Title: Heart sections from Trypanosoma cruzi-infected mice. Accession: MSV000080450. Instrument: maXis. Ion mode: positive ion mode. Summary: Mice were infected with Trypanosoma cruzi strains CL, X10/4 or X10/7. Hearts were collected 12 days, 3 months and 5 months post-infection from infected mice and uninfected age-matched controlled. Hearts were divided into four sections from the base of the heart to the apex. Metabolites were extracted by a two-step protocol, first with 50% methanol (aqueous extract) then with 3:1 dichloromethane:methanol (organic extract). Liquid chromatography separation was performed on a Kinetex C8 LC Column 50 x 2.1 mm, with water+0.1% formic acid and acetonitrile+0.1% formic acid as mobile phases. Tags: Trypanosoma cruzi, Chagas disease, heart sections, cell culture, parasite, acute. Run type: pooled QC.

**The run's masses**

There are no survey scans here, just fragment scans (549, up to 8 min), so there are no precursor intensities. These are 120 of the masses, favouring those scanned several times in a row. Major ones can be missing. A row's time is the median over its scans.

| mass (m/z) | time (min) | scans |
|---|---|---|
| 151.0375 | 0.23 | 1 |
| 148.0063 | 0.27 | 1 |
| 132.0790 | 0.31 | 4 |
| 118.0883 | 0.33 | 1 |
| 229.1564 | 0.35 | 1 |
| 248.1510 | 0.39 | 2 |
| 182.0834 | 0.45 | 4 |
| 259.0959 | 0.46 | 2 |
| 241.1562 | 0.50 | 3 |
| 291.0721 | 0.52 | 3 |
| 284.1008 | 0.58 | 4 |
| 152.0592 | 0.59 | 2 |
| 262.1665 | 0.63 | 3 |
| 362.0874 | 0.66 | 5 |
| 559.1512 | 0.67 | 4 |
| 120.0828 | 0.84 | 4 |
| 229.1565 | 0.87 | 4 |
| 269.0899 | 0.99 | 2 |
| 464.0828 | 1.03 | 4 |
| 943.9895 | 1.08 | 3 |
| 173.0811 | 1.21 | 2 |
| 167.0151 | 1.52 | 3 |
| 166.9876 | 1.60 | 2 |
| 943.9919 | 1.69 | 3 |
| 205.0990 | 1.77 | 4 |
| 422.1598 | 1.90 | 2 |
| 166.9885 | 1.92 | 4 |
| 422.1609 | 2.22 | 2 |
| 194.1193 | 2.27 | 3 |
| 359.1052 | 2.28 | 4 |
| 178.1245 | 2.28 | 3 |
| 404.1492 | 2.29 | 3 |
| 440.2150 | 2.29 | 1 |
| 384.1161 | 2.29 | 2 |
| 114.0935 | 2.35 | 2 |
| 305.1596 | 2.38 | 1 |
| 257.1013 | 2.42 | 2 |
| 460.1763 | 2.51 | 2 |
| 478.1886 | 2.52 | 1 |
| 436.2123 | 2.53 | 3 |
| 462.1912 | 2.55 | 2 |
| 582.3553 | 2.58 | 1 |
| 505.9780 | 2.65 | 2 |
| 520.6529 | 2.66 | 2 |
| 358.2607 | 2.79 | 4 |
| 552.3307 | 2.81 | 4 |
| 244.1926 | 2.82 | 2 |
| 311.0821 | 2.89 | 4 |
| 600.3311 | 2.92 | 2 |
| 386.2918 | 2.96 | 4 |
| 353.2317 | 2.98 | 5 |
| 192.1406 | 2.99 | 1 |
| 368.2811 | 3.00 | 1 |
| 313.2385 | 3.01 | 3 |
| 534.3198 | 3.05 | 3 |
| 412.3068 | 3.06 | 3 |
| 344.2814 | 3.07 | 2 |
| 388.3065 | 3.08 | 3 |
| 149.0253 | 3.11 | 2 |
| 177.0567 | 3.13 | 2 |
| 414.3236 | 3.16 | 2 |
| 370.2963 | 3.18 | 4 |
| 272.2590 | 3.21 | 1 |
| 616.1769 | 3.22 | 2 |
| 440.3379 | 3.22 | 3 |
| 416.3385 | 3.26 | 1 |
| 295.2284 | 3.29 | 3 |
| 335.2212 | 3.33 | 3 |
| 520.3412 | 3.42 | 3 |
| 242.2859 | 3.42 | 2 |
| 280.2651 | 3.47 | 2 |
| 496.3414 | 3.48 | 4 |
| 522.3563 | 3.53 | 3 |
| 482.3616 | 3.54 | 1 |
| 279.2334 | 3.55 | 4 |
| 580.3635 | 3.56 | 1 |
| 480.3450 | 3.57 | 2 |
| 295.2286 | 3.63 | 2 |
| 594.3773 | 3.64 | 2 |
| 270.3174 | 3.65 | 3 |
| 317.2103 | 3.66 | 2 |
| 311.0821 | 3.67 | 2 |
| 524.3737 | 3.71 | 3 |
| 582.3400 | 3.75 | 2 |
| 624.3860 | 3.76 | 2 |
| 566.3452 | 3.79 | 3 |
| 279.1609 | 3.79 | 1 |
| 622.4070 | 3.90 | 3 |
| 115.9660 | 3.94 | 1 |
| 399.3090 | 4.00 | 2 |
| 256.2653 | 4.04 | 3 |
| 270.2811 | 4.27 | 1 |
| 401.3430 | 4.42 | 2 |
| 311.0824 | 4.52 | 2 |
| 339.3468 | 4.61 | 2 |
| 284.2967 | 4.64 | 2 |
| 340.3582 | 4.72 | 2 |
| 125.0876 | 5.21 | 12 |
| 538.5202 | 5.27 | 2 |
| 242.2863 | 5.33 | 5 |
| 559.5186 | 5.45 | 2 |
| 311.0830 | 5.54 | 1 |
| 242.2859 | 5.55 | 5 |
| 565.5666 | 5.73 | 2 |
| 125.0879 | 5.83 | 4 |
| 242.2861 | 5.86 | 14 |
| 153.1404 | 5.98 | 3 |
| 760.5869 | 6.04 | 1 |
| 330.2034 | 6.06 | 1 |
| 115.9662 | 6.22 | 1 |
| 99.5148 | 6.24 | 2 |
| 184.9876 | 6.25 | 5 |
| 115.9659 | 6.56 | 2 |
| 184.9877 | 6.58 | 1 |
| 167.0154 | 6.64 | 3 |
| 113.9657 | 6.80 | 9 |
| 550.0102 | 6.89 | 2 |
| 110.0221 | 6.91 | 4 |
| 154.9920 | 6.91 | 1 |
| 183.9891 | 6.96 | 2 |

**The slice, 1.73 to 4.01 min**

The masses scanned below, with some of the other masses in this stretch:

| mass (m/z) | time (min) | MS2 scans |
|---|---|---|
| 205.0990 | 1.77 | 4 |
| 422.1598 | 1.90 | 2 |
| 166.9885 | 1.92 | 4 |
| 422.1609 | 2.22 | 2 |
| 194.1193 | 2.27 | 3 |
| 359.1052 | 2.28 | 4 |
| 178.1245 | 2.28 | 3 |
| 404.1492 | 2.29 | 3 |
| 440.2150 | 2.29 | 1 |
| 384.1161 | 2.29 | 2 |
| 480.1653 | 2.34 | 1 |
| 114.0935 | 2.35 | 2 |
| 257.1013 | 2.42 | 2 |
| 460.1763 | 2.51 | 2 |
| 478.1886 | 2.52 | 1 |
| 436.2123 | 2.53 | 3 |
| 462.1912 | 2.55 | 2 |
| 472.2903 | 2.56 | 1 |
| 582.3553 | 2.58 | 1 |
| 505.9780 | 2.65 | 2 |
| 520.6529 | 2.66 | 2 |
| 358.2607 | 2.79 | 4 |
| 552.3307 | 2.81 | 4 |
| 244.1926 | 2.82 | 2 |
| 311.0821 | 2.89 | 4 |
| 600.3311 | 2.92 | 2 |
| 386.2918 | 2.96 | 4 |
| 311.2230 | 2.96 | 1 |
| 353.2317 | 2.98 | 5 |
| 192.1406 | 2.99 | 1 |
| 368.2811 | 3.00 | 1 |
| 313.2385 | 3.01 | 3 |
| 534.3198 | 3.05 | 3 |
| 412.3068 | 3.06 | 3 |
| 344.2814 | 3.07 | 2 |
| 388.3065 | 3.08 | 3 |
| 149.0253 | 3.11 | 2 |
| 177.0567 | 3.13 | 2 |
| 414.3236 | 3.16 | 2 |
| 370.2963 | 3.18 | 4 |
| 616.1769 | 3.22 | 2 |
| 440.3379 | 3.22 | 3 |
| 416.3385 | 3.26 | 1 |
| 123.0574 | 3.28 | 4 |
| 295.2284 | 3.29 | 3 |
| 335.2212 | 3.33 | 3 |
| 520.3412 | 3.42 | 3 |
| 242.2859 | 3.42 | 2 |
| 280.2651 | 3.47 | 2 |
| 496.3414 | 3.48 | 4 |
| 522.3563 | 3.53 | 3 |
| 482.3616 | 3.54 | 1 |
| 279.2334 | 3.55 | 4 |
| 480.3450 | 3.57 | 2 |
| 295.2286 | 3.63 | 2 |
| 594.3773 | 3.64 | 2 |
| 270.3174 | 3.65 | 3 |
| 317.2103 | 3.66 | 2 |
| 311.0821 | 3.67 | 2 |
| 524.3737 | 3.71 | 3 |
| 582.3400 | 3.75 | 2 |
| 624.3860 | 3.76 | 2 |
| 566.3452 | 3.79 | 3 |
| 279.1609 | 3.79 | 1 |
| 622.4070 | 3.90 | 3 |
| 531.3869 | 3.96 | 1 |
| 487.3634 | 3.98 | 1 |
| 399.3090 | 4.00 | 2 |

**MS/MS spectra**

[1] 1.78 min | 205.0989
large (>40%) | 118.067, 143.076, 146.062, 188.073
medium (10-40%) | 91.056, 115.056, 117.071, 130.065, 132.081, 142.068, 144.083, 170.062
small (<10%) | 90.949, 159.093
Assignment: [M+H]+ of Tryptophan (C11H12N2O2); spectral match. NC(Cc1c[nH]c2ccccc12)C(=O)O A positional isomer or stereoisomer could give the same spectrum.
Fragment ions:
117.071 = C9H9+
118.067 = C8H8N+ from *c1c[nH]c2ccccc12
130.065 = C9H8N+ indolylmethyl (quinolinium)
132.081 = C9H10N+ from *Cc1c[nH]c2ccccc12
146.062 = C9H8NO+
159.093 = C10H11N2+ tryptophan immonium
170.062 = C11H8NO+

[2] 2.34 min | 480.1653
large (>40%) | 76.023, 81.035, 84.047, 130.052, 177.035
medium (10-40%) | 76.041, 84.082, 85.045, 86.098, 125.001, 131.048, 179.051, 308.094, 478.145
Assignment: Likely formula C18H29N3O10S ([M+H]+, ion C18H30N3O10S+). This scan alone may not settle the call.
Fragment ions:
84.082 = C5H10N+
131.048 = C9H7O+

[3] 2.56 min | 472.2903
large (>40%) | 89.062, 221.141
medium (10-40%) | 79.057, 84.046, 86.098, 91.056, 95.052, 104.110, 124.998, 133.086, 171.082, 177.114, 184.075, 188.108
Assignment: Best ion formula, uncertain: C24H42NO8+. Much of the strong signal is not assigned to this ion.

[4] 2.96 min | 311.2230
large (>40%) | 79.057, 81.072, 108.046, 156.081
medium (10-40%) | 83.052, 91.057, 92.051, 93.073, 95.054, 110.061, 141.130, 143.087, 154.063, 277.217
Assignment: Best ion formula, uncertain: C18H31O4+. This scan alone may not settle the call. Much of the strong signal is not assigned to this ion.

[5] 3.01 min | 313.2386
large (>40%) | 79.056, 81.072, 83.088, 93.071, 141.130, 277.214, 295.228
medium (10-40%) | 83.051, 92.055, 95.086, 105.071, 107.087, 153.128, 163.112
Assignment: Best ion formula, uncertain: C18H33O4+.
Fragment ions:
83.051 = C5H7O+
93.071 = C7H9+
95.086 = C7H11+
105.071 = C8H9+
107.087 = C8H11+
153.128 = C10H17O+
163.112 = C11H15O+
277.214 = C18H29O2+
295.228 = C18H31O3+

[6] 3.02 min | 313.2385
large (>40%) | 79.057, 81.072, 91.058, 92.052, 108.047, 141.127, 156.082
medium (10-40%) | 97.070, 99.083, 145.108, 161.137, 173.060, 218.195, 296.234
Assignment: Best ion formula, uncertain: C18H33O4+. This scan alone may not settle the call. Much of the strong signal is not assigned to this ion.

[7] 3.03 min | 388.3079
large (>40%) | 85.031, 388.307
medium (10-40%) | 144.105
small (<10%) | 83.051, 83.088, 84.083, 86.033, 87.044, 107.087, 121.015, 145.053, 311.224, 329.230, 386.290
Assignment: Composition C21H42NO5+; not identified further. This scan alone may not settle the call. Much of the strong signal is not assigned to this ion.

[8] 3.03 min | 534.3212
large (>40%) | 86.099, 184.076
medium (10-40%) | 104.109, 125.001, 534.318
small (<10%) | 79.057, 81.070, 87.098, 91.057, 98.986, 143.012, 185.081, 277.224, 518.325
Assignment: A weak lead: PC 18:2, C26H48NO8P, [M+H]+.
Fragment ions:
125.001 = C2H6O4P+
184.076 = C12H10NO+
534.318 = precursor

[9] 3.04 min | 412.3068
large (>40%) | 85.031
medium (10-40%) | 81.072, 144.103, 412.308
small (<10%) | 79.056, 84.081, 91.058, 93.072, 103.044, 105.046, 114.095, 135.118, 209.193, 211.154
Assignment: Composition C23H42NO5+; not identified further. This scan alone may not settle the call. Much of the strong signal is not assigned to this ion.

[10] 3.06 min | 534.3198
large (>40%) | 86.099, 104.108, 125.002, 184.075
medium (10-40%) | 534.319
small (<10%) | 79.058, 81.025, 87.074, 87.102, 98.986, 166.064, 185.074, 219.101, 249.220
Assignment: A weak lead: PC 18:2, C26H48NO8P, [M+H]+.
Fragment ions:
104.108 = C5H14NO+
166.064 = C5H13NO3P+
534.319 = precursor

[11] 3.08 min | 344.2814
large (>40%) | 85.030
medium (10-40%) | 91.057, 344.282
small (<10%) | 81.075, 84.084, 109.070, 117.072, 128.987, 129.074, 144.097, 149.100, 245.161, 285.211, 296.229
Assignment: Best ion formula, uncertain: C19H38NO4+.
Fragment ions:
85.030 = C4H5O2+
344.282 = precursor

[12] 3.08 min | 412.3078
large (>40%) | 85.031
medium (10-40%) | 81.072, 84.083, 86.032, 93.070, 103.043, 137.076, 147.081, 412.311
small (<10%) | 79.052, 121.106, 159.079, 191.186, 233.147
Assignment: Best ion formula, uncertain: C23H42NO5+. This scan alone may not settle the call. Much of the strong signal is not assigned to this ion.

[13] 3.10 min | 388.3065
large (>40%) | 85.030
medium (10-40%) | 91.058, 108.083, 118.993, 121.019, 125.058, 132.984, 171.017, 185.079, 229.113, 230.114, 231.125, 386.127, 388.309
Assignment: Best ion formula, uncertain: C21H42NO5+.

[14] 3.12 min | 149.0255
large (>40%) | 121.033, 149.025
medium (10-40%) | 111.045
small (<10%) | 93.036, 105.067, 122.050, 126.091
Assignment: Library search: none. Tentative formulas, best first: C5H9O3S+ 0.32.

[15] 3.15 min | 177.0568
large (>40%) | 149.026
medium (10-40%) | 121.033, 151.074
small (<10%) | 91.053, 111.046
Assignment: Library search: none. Tentative formulas, best first: C7H13O3S+ 0.33. Mass differences fit C2H4 to 149.026.

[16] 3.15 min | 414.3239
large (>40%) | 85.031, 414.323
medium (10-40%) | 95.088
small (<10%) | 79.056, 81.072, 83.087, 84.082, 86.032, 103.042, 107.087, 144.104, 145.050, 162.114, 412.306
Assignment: Best ion formula, uncertain: C23H44NO5+. This ion alone may not settle the call. Much of the strong signal is not assigned to this ion.

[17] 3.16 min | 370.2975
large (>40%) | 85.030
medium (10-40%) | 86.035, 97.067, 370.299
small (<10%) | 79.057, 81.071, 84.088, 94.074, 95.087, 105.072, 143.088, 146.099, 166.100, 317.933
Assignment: Best ion formula, uncertain: C21H40NO4+. Much of the strong signal is not assigned to this ion.

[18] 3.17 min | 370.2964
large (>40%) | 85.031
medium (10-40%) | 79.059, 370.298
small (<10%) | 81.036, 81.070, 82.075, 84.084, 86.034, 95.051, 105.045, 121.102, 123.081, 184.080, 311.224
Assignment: Composition C21H40NO4+; not identified further. Much of the strong signal is not assigned to this ion.

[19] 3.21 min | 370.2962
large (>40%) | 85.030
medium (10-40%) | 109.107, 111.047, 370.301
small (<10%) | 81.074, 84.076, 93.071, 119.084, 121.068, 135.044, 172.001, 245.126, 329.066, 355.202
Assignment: Best ion formula, uncertain: C21H40NO4+.
Fragment ions:
85.030 = C4H5O2+
93.071 = C7H9+
119.084 = C9H11+
135.044 = C8H7O2+

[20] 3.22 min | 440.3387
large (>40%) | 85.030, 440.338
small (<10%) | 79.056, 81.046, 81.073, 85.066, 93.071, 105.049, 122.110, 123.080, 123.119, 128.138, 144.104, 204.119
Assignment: Composition C25H46NO5+; not identified further. This scan alone may not settle the call. Much of the strong signal is not assigned to this ion.

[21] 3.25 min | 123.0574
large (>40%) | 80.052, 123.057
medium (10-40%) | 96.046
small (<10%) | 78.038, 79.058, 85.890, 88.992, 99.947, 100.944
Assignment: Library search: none. No formula scored well. Mass differences fit HCN to 96.046, HNCO to 80.052. Low-mass fragments fit 96.046 C5H6NO+.

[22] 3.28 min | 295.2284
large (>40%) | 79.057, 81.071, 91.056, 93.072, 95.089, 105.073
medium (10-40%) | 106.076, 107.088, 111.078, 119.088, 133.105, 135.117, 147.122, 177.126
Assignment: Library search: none. No formula scored well. Low-mass fragments fit 135.117 C10H15+, 93.072 C7H9+, 81.071 C6H9+.

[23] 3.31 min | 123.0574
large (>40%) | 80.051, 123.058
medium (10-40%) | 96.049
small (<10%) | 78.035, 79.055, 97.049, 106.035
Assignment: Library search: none. No formula scored well. Mass differences fit HNCO to 80.051. Low-mass fragments fit 80.051 C5H6N+, 79.055 C6H7+.

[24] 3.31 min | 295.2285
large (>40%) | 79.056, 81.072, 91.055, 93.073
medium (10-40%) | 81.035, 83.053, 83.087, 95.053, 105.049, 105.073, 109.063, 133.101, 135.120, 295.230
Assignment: Composition C18H31O3+; not identified further. This scan alone may not settle the call. Much of the strong signal is not assigned to this ion.

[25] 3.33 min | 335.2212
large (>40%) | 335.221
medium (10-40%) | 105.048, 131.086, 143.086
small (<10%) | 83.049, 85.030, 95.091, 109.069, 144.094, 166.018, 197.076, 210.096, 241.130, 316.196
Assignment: Best ion formula, uncertain: C18H32NaO4+. This ion alone may not settle the call.

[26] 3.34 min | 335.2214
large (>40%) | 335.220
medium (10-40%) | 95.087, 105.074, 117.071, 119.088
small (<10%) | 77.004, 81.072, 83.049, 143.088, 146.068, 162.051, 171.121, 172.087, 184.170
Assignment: Best ion formula, uncertain: C20H31O4+.

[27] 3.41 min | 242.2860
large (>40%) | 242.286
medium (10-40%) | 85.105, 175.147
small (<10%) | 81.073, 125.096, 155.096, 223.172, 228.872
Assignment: Best ion formula, uncertain: C16H36N+. This scan alone may not settle the call.

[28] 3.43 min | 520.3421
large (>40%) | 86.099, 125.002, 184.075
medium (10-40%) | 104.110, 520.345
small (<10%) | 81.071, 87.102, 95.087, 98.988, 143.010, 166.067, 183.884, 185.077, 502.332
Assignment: Likely formula C26H51NO7P ([M]+, ion C26H51NO7P+). This scan alone may not settle the call.

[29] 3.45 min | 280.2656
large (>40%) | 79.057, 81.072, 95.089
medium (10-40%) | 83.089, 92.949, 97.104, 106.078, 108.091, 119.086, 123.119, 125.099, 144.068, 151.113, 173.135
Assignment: Composition C18H34NO+; not identified further. This scan alone may not settle the call. Much of the strong signal is not assigned to this ion.

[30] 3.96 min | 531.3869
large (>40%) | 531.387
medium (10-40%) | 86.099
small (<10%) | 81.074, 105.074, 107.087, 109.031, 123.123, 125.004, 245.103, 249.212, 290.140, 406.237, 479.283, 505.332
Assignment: Best ion formula, uncertain: C27H56NaO8+. This ion alone may not settle the call.

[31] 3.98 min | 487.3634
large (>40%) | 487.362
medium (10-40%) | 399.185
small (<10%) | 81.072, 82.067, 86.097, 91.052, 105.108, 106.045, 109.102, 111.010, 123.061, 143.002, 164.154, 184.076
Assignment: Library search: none. No formula scored well. Low-mass fragments fit 109.102 C8H13+, 86.097 C5H12N+, 82.067 C5H8N+, 81.072 C6H9+.

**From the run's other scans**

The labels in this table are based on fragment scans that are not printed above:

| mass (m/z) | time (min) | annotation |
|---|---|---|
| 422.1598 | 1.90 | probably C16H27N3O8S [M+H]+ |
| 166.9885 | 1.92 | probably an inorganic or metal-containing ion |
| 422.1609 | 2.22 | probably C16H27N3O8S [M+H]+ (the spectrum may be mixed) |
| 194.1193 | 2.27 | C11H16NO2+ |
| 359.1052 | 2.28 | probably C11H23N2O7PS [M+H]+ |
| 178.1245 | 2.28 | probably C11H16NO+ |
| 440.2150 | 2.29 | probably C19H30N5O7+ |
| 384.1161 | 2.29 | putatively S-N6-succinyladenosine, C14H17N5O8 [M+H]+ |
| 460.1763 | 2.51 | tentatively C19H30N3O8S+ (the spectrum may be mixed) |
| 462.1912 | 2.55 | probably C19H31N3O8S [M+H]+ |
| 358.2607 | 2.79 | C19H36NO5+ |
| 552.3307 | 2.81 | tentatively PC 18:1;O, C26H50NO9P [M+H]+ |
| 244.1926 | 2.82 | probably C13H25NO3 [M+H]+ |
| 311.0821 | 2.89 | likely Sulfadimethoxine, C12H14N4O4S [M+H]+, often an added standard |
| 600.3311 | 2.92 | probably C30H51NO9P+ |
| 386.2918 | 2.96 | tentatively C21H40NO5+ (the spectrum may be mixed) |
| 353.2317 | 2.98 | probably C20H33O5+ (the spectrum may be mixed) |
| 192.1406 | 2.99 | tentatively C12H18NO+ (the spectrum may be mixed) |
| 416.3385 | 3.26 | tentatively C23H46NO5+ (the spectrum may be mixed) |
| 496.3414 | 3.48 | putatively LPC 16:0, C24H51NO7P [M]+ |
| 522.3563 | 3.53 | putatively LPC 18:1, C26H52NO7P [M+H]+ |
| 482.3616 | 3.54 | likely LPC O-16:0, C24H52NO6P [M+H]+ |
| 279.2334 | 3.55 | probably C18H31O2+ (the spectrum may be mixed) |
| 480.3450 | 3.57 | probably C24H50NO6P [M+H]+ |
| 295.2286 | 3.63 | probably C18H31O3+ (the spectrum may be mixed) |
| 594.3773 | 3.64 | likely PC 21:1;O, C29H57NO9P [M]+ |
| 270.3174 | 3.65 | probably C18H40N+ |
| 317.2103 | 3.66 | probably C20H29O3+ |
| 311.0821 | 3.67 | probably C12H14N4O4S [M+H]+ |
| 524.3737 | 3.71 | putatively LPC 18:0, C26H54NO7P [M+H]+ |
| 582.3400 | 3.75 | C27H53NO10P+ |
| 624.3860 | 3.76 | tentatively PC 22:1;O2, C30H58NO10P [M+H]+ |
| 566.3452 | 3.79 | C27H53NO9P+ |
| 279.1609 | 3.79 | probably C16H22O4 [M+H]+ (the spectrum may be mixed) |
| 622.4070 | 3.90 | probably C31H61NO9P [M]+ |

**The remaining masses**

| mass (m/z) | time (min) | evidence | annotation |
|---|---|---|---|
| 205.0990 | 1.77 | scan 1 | putatively Tryptophan, C11H12N2O2 [M+H]+ |
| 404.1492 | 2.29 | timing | probably [M+H-H2O]+ of the molecule that gives 422.1609 (C16H27N3O8S) |
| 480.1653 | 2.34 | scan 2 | probably C18H29N3O10S [M+H]+ |
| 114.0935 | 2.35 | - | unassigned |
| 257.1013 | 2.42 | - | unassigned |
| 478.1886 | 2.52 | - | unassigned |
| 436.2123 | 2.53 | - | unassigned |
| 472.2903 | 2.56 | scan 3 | tentatively C24H42NO8+ (the spectrum may be mixed) |
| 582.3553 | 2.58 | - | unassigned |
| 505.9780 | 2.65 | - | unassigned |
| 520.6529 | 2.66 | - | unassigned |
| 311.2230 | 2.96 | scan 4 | tentatively C18H31O4+ (the spectrum may be mixed) |
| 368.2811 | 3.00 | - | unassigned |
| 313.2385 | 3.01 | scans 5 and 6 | tentatively C18H33O4+ |
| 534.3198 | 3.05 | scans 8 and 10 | tentatively PC 18:2, C26H48NO8P [M+H]+ |
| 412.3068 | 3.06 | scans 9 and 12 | probably C23H42NO5+ (the spectrum may be mixed) |
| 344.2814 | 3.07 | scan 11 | tentatively C19H38NO4+ |
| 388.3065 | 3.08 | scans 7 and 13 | probably C21H42NO5+ (the spectrum may be mixed) |
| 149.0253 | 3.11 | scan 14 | unassigned |
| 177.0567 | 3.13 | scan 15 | unassigned |
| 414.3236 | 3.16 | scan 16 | tentatively C23H44NO5+ (the spectrum may be mixed) |
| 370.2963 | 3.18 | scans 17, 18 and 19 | tentatively C21H40NO4+ (the spectrum may be mixed) |
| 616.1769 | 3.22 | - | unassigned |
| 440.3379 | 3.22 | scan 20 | probably C25H46NO5+ (the spectrum may be mixed) |
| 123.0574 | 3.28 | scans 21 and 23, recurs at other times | unassigned (perhaps background, or a peak's tail) |
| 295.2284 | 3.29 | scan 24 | probably C18H31O3+ (the spectrum may be mixed) |
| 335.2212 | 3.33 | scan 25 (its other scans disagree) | tentatively C18H32NaO4+ |
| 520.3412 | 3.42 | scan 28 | probably C26H51NO7P [M]+ |
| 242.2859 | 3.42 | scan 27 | tentatively C16H36N+ |
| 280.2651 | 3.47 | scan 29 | probably C18H34NO+ (the spectrum may be mixed) |
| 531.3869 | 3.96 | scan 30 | tentatively C27H56NaO8+ |
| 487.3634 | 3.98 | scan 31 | unassigned |
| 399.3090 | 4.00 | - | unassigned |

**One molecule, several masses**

- At 2.22 min, 2 masses probably come from one molecule, C16H27N3O8S: 422.1609 [M+H]+ and 404.1492 [M+H-H2O]+.